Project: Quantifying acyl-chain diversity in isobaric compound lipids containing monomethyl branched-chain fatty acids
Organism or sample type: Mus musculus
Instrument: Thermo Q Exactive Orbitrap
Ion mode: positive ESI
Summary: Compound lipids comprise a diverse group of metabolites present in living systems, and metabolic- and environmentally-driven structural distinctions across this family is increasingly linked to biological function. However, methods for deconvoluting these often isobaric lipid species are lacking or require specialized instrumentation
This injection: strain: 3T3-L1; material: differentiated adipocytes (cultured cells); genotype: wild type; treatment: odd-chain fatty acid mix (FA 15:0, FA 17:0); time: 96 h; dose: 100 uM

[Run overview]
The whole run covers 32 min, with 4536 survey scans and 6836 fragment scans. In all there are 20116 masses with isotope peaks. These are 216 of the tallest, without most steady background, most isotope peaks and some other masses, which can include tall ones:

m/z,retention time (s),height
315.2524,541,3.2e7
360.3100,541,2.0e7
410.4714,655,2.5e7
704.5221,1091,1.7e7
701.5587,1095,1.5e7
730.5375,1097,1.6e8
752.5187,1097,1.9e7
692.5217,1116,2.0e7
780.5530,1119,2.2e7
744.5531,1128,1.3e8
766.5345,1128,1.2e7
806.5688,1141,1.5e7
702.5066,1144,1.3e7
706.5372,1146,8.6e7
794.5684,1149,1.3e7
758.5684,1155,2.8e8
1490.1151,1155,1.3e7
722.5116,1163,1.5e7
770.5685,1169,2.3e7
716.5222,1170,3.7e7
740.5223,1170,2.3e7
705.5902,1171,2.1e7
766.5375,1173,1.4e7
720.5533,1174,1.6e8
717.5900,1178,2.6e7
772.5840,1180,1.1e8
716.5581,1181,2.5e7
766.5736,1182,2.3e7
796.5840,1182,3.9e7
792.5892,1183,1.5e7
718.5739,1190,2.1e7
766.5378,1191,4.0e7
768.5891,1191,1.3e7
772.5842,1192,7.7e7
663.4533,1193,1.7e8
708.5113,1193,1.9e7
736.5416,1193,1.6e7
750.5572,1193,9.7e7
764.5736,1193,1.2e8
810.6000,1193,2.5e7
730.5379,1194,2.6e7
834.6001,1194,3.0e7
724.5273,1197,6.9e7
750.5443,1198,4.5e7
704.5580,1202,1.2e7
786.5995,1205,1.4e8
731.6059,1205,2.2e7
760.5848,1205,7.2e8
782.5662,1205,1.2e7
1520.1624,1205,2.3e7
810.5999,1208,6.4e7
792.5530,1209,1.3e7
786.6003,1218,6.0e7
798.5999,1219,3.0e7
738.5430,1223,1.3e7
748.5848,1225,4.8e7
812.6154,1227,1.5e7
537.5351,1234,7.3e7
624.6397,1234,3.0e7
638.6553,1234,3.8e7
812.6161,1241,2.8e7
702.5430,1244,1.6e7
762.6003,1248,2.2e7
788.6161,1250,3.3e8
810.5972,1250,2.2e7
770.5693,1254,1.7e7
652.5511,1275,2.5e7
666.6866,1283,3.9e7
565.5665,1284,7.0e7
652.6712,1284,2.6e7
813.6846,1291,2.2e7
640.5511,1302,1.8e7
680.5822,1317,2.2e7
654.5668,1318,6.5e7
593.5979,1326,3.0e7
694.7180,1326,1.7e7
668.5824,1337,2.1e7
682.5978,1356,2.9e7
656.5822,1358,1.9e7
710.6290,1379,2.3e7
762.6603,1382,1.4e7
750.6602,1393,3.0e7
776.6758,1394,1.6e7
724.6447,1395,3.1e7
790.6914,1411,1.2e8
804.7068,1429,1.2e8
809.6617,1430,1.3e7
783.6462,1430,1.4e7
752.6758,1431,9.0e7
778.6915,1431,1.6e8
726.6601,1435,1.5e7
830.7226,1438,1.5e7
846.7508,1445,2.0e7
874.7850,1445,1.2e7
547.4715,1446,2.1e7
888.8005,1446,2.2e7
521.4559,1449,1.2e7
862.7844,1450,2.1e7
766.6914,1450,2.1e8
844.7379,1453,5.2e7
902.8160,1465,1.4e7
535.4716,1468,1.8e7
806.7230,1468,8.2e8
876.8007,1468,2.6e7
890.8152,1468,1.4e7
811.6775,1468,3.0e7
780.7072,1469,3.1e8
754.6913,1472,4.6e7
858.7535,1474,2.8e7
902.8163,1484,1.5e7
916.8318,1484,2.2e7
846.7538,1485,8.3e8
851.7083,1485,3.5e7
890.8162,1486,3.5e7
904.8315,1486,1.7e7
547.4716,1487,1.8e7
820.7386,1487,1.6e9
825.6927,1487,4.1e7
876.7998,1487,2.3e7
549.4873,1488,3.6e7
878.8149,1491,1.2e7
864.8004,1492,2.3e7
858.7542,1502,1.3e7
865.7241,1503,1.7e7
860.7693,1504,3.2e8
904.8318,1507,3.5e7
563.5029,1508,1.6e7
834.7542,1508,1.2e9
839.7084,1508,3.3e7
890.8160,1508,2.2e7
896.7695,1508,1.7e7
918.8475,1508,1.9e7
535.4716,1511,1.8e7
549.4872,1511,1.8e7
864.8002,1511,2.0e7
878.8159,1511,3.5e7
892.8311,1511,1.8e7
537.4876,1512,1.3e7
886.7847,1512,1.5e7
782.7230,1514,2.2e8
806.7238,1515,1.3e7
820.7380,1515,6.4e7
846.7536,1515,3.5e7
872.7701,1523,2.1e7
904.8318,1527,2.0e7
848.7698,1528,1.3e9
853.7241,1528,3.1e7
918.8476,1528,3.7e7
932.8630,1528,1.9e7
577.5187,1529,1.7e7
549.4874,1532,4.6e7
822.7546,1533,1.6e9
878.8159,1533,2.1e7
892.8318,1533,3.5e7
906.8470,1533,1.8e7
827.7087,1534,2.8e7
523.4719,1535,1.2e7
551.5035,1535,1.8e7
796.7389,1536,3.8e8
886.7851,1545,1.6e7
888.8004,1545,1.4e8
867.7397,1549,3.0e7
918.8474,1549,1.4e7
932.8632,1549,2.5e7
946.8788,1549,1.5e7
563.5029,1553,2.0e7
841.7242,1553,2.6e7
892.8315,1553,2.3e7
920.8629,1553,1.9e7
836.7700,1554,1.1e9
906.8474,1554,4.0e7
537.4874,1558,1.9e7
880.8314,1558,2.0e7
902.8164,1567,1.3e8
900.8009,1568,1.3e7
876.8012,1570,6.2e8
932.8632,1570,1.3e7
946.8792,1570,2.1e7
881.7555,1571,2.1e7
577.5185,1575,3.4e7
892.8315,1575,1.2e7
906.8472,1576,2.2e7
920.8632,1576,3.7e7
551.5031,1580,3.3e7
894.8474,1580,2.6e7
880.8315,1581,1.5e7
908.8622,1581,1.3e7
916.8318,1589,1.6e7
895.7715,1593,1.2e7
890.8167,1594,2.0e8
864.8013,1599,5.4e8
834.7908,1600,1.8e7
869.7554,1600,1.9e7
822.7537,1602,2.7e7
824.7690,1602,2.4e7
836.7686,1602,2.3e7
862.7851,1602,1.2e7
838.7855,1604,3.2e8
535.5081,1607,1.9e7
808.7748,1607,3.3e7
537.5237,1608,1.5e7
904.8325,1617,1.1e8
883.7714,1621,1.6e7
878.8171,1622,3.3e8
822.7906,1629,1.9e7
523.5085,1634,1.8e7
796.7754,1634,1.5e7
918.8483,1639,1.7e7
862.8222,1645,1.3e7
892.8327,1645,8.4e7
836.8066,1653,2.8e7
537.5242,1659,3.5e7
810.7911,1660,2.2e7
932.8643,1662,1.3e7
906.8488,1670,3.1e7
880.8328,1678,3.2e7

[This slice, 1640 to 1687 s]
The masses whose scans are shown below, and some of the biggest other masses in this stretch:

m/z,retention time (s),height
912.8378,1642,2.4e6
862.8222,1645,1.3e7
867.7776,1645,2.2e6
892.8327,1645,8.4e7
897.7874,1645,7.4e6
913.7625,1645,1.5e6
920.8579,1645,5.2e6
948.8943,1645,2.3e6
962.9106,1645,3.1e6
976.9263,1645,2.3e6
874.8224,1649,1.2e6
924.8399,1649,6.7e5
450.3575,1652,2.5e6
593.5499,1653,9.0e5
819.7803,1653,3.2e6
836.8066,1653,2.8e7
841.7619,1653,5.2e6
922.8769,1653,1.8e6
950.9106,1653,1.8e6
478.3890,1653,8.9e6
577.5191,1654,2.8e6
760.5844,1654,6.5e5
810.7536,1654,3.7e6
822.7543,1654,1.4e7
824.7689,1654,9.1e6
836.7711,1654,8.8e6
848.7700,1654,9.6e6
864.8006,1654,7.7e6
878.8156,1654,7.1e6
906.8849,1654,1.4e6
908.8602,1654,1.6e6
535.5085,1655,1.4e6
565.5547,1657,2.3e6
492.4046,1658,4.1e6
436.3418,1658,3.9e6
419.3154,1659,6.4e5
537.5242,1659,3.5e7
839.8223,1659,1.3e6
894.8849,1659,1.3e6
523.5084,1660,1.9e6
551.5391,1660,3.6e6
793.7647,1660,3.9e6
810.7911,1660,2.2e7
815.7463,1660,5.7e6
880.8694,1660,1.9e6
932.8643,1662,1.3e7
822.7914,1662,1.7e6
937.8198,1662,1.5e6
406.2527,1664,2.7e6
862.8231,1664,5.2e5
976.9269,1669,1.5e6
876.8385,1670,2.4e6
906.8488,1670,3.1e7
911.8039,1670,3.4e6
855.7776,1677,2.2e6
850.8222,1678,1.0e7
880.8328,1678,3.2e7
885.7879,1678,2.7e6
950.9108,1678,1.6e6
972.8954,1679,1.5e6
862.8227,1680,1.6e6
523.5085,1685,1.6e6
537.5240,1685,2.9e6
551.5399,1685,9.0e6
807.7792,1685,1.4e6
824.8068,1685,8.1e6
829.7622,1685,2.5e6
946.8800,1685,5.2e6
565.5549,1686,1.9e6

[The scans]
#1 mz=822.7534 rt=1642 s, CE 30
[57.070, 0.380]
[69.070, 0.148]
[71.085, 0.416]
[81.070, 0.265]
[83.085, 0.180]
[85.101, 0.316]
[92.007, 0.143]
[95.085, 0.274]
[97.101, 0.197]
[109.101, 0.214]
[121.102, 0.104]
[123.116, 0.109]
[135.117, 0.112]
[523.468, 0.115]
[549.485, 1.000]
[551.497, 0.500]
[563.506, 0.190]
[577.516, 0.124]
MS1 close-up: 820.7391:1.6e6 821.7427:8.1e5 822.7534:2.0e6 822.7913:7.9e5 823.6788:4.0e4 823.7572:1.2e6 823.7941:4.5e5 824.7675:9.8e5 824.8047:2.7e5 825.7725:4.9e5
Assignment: triacylglycerol; TG 48:1; C51H96O6; [M+NH4]+.
Fragment ions:
  57.070 C4H9+
  69.070 C5H9+
  71.085 C5H11+
  81.070 C6H9+
  83.085 C6H11+
  85.101 C6H13+
  95.085 C7H11+
  97.101 C7H13+
  109.101 C8H13+
  121.102 C9H13+
  123.116 C9H15+
  135.117 C10H15+
  549.485 C35H65O4+
  577.516 C37H69O4+

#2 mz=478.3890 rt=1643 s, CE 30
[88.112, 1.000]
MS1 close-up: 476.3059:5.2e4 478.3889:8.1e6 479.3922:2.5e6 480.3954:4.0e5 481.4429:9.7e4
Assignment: Ion formula probably C29H52NO4+.
Fragment ions:
  88.112 C5H14N+

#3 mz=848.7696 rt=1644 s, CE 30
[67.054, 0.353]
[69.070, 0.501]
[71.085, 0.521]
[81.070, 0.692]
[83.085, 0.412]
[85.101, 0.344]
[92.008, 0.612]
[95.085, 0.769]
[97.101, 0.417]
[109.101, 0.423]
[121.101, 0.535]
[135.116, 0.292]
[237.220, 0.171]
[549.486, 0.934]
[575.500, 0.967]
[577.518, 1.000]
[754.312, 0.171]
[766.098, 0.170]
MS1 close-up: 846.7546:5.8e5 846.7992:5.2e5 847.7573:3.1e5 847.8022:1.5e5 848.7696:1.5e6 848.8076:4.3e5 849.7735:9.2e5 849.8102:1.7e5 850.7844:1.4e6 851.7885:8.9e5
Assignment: triacylglycerol; TG 50:2; C53H98O6; [M+NH4]+.
Fragment ions:
  67.054 C5H7+
  69.070 C5H9+
  71.085 C5H11+
  81.070 C6H9+
  83.085 C6H11+
  85.101 C6H13+
  95.085 C7H11+
  97.101 C7H13+
  109.101 C8H13+
  121.101 C9H13+
  135.116 C10H15+
  549.486 C35H65O4+
  577.518 C37H69O4+

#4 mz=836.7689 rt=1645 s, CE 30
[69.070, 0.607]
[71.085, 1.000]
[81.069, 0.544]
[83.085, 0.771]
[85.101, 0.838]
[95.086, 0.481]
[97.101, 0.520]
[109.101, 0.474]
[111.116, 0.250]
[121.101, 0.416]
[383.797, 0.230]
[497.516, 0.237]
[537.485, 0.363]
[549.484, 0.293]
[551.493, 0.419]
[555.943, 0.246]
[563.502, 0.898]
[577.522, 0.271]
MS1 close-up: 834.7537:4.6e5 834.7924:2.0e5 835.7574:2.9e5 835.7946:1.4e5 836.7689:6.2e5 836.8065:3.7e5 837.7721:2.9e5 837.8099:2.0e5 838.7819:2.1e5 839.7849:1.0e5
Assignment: Composition C52H102NO6+; not identified further. Likely class: Glycerolipids.
Fragment ions:
  69.070 C5H9+
  71.085 C5H11+
  81.069 C6H9+
  83.085 C6H11+
  85.101 C6H13+
  95.086 C7H11+
  97.101 C7H13+
  109.101 C8H13+
  111.116 C8H15+
  121.101 C9H13+
  537.485 C34H65O4+
  563.502 C36H67O4+

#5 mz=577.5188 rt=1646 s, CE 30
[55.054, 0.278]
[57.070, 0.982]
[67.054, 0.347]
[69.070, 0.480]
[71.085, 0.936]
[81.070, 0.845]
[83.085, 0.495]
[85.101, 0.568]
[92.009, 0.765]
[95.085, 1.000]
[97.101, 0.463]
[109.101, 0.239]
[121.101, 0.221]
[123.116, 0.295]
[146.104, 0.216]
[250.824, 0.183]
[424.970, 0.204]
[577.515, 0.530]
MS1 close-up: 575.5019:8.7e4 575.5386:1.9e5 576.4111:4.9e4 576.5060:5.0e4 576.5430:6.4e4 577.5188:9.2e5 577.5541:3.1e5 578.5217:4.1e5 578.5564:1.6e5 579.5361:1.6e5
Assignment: Composition C37H69O4+; not identified further. Likely class: Glycerolipids.
Fragment ions:
  55.054 C4H7+
  57.070 C4H9+
  67.054 C5H7+
  69.070 C5H9+
  71.085 C5H11+
  81.070 C6H9+
  83.085 C6H11+
  85.101 C6H13+
  95.085 C7H11+
  97.101 C7H13+
  109.101 C8H13+
  121.101 C9H13+
  123.116 C9H15+
  577.515 C37H69O4+ precursor

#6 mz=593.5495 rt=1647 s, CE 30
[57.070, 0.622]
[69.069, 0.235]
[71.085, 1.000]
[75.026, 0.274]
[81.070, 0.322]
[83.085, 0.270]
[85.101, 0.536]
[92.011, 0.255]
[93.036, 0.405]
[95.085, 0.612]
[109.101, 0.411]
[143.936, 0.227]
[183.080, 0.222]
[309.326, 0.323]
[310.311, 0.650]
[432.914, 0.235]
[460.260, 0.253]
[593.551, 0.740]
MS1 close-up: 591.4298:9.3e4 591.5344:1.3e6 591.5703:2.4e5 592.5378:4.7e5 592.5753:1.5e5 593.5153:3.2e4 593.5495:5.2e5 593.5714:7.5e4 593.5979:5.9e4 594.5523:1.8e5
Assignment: Ion formula probably C38H73O4+.
Fragment ions:
  57.070 C4H9+
  69.069 C5H9+
  71.085 C5H11+
  81.070 C6H9+
  83.085 C6H11+
  85.101 C6H13+
  95.085 C7H11+
  109.101 C8H13+
  593.551 C38H73O4+ precursor

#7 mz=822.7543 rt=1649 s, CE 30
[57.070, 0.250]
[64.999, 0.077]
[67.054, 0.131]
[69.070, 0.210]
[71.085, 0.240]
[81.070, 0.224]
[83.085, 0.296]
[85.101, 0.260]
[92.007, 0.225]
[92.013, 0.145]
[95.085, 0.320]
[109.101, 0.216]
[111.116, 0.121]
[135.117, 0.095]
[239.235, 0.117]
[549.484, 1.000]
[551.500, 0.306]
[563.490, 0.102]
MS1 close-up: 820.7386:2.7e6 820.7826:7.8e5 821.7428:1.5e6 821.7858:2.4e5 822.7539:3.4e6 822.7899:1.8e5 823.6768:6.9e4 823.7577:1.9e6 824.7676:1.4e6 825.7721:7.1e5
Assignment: Lipid: TG 48:1 (C51H96O6, [M+NH4]+). Sum composition; the individual chains are not resolved.
Fragment ions:
  57.070 C4H9+
  67.054 C5H7+
  69.070 C5H9+
  71.085 C5H11+
  81.070 C6H9+
  83.085 C6H11+
  85.101 C6H13+
  95.085 C7H11+
  109.101 C8H13+
  111.116 C8H15+
  135.117 C10H15+
  239.235 C16H31O+
  563.490 C35H65NO4+•

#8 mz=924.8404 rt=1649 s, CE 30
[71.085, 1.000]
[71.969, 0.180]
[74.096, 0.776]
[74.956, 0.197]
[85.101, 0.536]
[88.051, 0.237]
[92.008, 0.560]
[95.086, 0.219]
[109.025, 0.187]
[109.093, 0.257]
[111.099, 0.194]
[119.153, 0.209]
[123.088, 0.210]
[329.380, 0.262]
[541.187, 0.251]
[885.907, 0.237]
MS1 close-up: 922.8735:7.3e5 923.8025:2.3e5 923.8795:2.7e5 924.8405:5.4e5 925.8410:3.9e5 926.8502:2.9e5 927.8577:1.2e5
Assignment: Low-mass fragments fit 85.101 C6H13+, 74.096 C4H12N+, 71.085 C5H11+. No confident formula. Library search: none.

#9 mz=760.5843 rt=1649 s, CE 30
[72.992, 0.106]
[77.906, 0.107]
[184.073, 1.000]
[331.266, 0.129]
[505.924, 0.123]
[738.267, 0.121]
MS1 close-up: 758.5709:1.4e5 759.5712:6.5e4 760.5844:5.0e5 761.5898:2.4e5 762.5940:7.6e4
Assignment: [M+H]+ of PC 34:1, C42H82NO8P (rule-based lipid annotation).
Fragment ions:
  72.992 C2HO3+
  184.073 C5H15NO4P+

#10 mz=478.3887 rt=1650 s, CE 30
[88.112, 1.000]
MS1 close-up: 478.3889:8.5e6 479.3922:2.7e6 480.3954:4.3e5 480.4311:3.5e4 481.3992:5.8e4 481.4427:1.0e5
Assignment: Ion formula probably C29H52NO4+.
Fragment ions:
  88.112 C5H14N+

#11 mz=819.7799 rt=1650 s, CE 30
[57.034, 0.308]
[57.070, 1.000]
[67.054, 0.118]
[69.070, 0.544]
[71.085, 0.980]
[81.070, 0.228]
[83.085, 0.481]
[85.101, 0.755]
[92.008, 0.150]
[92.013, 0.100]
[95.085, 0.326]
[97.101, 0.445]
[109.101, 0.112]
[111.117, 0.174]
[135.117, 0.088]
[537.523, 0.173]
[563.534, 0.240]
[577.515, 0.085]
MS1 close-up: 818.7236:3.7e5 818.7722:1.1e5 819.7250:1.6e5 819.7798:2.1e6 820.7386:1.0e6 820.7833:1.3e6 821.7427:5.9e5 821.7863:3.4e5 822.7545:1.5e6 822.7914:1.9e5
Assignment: C53H103O5+; most likely C53H102O5 as [M+H]+. No structure assigned.
Fragment ions:
  57.034 C3H5O+
  57.070 C4H9+
  67.054 C5H7+
  69.070 C5H9+
  71.085 C5H11+
  81.070 C6H9+
  83.085 C6H11+
  85.101 C6H13+
  95.085 C7H11+
  97.101 C7H13+
  109.101 C8H13+
  111.117 C8H15+
  135.117 C10H15+
  537.523 C35H69O3+

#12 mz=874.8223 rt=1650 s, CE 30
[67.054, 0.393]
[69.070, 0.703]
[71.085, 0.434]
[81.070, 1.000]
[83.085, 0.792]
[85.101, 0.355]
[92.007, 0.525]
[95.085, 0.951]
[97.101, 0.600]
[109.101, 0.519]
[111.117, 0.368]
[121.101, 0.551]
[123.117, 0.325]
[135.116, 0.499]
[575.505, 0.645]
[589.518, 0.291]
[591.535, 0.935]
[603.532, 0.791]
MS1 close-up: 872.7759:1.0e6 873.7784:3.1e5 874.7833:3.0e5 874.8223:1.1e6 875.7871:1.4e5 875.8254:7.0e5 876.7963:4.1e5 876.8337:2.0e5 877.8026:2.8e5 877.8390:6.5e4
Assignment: Ion formula probably C56H108NO5+.
Fragment ions:
  67.054 C5H7+
  69.070 C5H9+
  71.085 C5H11+
  81.070 C6H9+
  83.085 C6H11+
  85.101 C6H13+
  95.085 C7H11+
  97.101 C7H13+
  109.101 C8H13+
  111.117 C8H15+
  121.101 C9H13+
  123.117 C9H15+
  135.116 C10H15+
  589.518 C38H69O4+
  591.535 C38H71O4+
  603.532 C39H71O4+

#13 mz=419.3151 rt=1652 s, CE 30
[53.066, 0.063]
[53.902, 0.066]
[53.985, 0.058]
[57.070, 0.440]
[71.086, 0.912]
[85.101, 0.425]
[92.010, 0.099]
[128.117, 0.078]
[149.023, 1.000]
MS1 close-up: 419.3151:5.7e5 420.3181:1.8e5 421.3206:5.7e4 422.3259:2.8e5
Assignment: Composition C26H43O4+; not identified further. Likely class: Benzene and substituted derivatives.
Fragment ions:
  57.070 C4H9+
  71.086 C5H11+
  85.101 C6H13+
  149.023 C8H5O3+

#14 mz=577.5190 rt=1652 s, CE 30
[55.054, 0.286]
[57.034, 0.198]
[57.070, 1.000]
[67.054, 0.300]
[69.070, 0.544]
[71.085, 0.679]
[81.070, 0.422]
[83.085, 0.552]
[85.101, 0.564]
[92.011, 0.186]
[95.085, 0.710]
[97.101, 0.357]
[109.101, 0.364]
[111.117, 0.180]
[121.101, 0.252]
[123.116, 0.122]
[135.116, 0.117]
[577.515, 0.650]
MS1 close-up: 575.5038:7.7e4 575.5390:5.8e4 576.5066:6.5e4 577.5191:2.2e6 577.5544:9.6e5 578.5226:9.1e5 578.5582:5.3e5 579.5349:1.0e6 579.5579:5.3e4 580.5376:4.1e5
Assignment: Composition C37H69O4+; not identified further. Likely class: Glycerolipids.
Fragment ions:
  55.054 C4H7+
  57.034 C3H5O+
  57.070 C4H9+
  67.054 C5H7+
  69.070 C5H9+
  71.085 C5H11+
  81.070 C6H9+
  83.085 C6H11+
  85.101 C6H13+
  95.085 C7H11+
  97.101 C7H13+
  109.101 C8H13+
  111.117 C8H15+
  121.101 C9H13+
  123.116 C9H15+
  135.116 C10H15+
  577.515 C37H69O4+ precursor

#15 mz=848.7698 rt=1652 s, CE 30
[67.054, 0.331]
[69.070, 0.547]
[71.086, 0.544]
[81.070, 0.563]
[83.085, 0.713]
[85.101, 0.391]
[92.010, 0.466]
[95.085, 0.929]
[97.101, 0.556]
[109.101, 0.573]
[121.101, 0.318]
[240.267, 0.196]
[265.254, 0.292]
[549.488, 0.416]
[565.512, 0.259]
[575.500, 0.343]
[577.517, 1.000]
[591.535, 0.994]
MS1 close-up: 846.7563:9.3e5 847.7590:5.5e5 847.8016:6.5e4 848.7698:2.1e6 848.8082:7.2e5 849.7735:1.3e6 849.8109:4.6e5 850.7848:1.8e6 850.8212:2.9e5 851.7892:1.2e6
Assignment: Lipid: TG 50:2 (C53H98O6, [M+NH4]+).
Fragment ions:
  67.054 C5H7+
  69.070 C5H9+
  71.086 C5H11+
  81.070 C6H9+
  83.085 C6H11+
  85.101 C6H13+
  95.085 C7H11+
  97.101 C7H13+
  109.101 C8H13+
  121.101 C9H13+
  240.267 C16H34N+
  549.488 C35H65O4+
  575.500 C37H67O4+
  577.517 C37H69O4+
  591.535 C38H71O4+

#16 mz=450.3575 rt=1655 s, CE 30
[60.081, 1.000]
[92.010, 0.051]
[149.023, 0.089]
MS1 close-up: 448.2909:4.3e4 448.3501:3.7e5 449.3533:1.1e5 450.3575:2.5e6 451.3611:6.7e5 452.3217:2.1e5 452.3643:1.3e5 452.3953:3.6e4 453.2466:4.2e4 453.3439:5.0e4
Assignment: Composition C27H48NO4+; not identified further.
Fragment ions:
  60.081 C3H10N+
  149.023 C8H5O3+

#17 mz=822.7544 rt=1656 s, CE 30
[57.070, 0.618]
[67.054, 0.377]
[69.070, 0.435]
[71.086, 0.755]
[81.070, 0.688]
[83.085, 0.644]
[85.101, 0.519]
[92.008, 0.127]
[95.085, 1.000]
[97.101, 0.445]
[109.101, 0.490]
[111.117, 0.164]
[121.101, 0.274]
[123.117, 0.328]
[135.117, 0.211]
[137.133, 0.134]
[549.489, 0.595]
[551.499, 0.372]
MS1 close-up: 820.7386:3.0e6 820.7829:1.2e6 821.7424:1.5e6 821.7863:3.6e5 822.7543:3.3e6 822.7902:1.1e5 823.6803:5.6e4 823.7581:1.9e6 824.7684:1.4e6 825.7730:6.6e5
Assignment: triacylglycerol; TG 48:1; C51H96O6; [M+NH4]+.
Fragment ions:
  57.070 C4H9+
  67.054 C5H7+
  69.070 C5H9+
  71.086 C5H11+
  81.070 C6H9+
  83.085 C6H11+
  85.101 C6H13+
  95.085 C7H11+
  97.101 C7H13+
  109.101 C8H13+
  111.117 C8H15+
  121.101 C9H13+
  123.117 C9H15+
  135.117 C10H15+
  137.133 C10H17+

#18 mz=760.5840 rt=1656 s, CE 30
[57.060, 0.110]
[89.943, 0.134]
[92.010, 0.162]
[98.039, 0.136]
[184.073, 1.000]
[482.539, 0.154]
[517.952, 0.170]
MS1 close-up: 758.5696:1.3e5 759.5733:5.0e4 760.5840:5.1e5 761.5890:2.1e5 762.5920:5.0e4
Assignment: Fragments are those of a phosphatidylcholine. Mass fits PC 34:1, C42H82NO8P, as [M+H]+.
Fragment ions:
  184.073 C5H15NO4P+

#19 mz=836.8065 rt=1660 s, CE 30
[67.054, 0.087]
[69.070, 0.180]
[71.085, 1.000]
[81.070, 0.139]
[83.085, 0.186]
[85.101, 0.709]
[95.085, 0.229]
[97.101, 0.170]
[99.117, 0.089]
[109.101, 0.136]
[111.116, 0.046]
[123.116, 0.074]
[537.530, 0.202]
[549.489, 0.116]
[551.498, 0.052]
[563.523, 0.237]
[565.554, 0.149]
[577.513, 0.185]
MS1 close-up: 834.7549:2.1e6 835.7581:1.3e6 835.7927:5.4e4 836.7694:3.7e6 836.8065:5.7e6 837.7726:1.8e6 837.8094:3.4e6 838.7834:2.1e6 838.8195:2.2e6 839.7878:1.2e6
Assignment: Comes out with scan 11, and together they fit one molecule, C53H102O5, as [M+H]+ there and [M+NH4]+ here. So this ion is probably C53H106NO5+.
Fragment ions:
  67.054 C5H7+
  69.070 C5H9+
  71.085 C5H11+
  81.070 C6H9+
  83.085 C6H11+
  85.101 C6H13+
  95.085 C7H11+
  97.101 C7H13+
  99.117 C7H15+
  109.101 C8H13+
  111.116 C8H15+
  123.116 C9H15+
  565.554 C37H73O3+

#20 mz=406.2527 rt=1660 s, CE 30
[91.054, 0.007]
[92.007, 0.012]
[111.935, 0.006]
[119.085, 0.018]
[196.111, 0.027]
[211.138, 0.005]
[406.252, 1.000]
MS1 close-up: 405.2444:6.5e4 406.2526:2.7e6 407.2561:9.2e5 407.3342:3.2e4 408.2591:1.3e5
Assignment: Likely diAMS, CC(C)(c1ccccc1)c1ccc(Nc2ccc(C(C)(C)c3ccccc3)cc2)cc1 or a close isomer (C30H31N, [M+H]+). Likely class: Benzene and substituted derivatives.
Fragment ions:
  91.054 C7H7+
  119.085 C9H11+
  196.111 C14H14N+
  406.252 C30H32N+ precursor
Possible structures for C30H31N [M+H]+ (probability):
  diAMS, CC(C)(c1ccccc1)c1ccc(Nc2ccc(C(C)(C)c3ccccc3)cc2)cc1: 0.38
  none of these: 0.62

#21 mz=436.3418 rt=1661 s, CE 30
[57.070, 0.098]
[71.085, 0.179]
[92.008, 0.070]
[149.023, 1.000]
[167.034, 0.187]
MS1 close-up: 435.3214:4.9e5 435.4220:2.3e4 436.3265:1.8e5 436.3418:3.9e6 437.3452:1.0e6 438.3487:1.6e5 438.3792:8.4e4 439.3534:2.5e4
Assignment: C26H46NO4+; most likely C26H42O4 as [M+NH4]+. No structure assigned. Likely class: Benzene and substituted derivatives.
Fragment ions:
  57.070 C4H9+
  71.085 C5H11+
  149.023 C8H5O3+
  167.034 C8H7O4+
Possible structures for C26H42O4 [M+NH4]+ (probability):
  Dinonyl phthalate, CCCCCCCCCOC(=O)c1ccccc1C(=O)OCCCCCCCCC: 0.11
  Octyl decyl phthalate, CCCCCCCCCCOC(=O)c1ccccc1C(=O)OCCCCCCCC: 0.05
  1-O-heptyl 2-O-undecyl benzene-1,2-dicarboxylate, CCCCCCCCCCCOC(=O)c1ccccc1C(=O)OCCCCCCC: 0.04
  bis(2-ethylheptyl) benzene-1,2-dicarboxylate, CCCCCC(CC)COC(=O)c1ccccc1C(=O)OCC(CC)CCCCC: 0.03
  none of these: 0.77

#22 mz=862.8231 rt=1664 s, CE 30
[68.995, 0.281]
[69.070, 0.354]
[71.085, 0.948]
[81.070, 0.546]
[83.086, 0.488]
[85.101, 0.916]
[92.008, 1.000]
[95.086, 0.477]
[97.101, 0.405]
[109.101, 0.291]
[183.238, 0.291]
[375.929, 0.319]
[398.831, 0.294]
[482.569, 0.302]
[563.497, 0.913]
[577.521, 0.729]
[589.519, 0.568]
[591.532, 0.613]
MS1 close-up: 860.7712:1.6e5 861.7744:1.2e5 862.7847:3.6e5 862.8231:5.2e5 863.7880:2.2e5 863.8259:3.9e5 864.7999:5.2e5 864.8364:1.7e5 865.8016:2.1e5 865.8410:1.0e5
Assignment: Ion formula probably C55H108NO5+. Likely class: Glycerolipids. This scan alone may not settle the call.
Fragment ions:
  69.070 C5H9+
  71.085 C5H11+
  81.070 C6H9+
  83.086 C6H11+
  85.101 C6H13+
  95.086 C7H11+
  97.101 C7H13+
  109.101 C8H13+
  591.532 C38H71O4+

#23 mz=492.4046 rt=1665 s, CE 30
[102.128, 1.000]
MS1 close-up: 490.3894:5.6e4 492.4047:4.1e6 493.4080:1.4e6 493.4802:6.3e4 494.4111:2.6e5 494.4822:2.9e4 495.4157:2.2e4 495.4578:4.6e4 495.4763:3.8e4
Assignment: Ion formula probably C30H54NO4+.

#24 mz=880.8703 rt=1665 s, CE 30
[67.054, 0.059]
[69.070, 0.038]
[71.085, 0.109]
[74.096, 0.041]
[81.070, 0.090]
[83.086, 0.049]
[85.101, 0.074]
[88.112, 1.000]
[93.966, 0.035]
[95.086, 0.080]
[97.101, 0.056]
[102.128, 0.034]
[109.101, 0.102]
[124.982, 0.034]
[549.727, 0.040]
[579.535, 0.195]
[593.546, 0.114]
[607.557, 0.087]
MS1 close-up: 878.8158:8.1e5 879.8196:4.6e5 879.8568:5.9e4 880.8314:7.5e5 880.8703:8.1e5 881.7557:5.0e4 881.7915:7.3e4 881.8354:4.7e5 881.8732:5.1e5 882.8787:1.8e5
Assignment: Ion formula probably C56H114NO5+.
Fragment ions:
  67.054 C5H7+
  71.085 C5H11+
  81.070 C6H9+
  83.086 C6H11+
  85.101 C6H13+
  95.086 C7H11+
  97.101 C7H13+
  109.101 C8H13+

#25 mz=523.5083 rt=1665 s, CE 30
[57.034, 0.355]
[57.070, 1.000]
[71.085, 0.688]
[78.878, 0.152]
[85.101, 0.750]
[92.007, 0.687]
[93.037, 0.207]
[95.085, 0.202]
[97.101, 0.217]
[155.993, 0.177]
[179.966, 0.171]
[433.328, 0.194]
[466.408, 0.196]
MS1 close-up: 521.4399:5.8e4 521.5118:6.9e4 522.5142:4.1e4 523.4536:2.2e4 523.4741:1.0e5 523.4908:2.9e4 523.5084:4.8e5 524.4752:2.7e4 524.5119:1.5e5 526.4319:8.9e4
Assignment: Ion formula probably C34H67O3+.
Fragment ions:
  57.034 C3H5O+
  57.070 C4H9+
  71.085 C5H11+
  85.101 C6H13+
  95.085 C7H11+
  97.101 C7H13+

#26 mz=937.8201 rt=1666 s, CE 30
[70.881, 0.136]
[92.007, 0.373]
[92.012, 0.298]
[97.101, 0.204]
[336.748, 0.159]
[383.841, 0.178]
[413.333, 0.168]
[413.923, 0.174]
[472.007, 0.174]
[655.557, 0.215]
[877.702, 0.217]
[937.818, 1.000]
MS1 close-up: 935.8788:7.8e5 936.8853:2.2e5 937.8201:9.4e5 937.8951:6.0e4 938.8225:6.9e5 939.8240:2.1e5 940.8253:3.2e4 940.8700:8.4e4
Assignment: Ion formula probably C59H110NaO6+. Another ion of the same compound would help confirm this.

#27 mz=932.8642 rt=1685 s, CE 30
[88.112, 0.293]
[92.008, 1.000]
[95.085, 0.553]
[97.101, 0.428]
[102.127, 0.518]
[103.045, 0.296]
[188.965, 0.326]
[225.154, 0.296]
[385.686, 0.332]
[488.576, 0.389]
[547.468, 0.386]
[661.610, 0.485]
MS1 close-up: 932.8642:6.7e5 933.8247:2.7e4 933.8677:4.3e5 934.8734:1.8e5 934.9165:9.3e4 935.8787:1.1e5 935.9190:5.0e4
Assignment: Composition C59H114NO6+; not identified further.

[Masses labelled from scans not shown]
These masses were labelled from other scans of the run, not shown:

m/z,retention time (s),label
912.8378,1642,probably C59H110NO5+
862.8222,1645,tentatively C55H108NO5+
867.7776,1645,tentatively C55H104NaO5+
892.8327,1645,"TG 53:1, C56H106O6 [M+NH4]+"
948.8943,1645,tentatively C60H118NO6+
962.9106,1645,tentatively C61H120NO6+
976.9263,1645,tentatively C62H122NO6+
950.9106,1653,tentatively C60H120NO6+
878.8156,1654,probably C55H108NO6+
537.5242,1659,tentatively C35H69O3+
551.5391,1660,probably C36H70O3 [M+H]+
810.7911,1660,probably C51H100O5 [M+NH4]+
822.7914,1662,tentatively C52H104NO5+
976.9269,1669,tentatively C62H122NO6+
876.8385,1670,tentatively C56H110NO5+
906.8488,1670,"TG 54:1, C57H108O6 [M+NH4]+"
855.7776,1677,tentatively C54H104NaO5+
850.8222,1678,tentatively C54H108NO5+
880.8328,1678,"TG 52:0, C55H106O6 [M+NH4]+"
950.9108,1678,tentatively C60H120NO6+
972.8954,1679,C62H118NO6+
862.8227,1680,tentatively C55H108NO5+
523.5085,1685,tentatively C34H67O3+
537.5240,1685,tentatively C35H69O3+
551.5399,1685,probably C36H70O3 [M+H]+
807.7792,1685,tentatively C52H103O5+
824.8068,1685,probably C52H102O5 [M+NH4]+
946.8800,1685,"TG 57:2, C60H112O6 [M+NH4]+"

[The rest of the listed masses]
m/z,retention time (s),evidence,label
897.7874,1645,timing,probably [M+Na]+ of the molecule that gives 892.8327 (TG 53:1)
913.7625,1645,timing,probably [M+K]+ of the molecule that gives 892.8327 (TG 53:1)
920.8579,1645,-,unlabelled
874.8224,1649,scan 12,tentatively C56H108NO5+
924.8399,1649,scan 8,unlabelled
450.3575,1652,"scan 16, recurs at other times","C27H48NO4+ (perhaps background, or a peak's tail)"
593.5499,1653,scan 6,tentatively C38H73O4+
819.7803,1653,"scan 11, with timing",probably [M+H]+ of the molecule that gives 836.8066 (C53H102O5)
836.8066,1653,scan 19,probably C53H102O5 [M+NH4]+
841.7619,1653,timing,probably [M+Na]+ of the molecule that gives 836.8066 (C53H102O5)
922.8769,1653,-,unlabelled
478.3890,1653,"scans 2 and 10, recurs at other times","tentatively C29H52NO4+ (perhaps background, or a peak's tail)"
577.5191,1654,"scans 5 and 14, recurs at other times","C37H69O4+ (perhaps background, or a peak's tail)"
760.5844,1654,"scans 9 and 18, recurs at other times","PC 34:1, C42H82NO8P [M+H]+ (perhaps background, or a peak's tail)"
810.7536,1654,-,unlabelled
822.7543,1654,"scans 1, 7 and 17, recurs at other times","TG 48:1, C51H96O6 [M+NH4]+ (perhaps background, or a peak's tail)"
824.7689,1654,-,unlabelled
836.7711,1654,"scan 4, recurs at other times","C52H102NO6+ (perhaps background, or a peak's tail)"
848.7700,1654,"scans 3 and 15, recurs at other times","TG 50:2, C53H98O6 [M+NH4]+ (perhaps background, or a peak's tail)"
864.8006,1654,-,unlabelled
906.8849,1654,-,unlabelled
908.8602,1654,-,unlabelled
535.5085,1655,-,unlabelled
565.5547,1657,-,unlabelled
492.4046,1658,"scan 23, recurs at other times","tentatively C30H54NO4+ (perhaps background, or a peak's tail)"
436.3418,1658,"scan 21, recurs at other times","probably C26H42O4 [M+NH4]+ (perhaps background, or a peak's tail)"
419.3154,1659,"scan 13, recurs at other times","C26H43O4+ (perhaps background, or a peak's tail)"
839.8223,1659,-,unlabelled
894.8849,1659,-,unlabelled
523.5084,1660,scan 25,tentatively C34H67O3+
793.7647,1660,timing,probably [M+H]+ of the molecule that gives 810.7911 (C51H100O5)
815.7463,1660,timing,probably [M+Na]+ of the molecule that gives 810.7911 (C51H100O5)
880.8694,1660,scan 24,tentatively C56H114NO5+
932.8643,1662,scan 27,probably C59H114NO6+
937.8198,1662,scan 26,tentatively C59H110NaO6+
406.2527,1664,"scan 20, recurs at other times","likely diAMS or an isomer, C30H31N [M+H]+, usually a lab contaminant (perhaps background, or a peak's tail)"
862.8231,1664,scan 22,tentatively C55H108NO5+
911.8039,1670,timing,probably [M+Na]+ of the molecule that gives 906.8488 (TG 54:1)
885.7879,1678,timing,probably [M+Na]+ of the molecule that gives 880.8328 (TG 52:0)
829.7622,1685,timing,probably [M+Na]+ of the molecule that gives 824.8068 (C52H102O5)
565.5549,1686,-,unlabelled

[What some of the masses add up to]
- At 1645 s, 3 masses probably come from one molecule, TG 53:1 (C56H106O6): 892.8327 [M+NH4]+, 897.7874 [M+Na]+ and 913.7625 [M+K]+.
- At 1653 s, 3 masses probably come from one molecule, C53H102O5: 836.8066 [M+NH4]+, 819.7803 [M+H]+ and 841.7619 [M+Na]+.
- At 1660 s, 3 masses probably come from one molecule, C51H100O5: 810.7911 [M+NH4]+, 793.7647 [M+H]+ and 815.7463 [M+Na]+.
- At 1670 s, 2 masses probably come from one molecule, TG 54:1 (C57H108O6): 906.8488 [M+NH4]+ and 911.8039 [M+Na]+.
- At 1678 s, 2 masses probably come from one molecule, TG 52:0 (C55H106O6): 880.8328 [M+NH4]+ and 885.7879 [M+Na]+.
- At 1685 s, 2 masses probably come from one molecule, C52H102O5: 824.8068 [M+NH4]+ and 829.7622 [M+Na]+.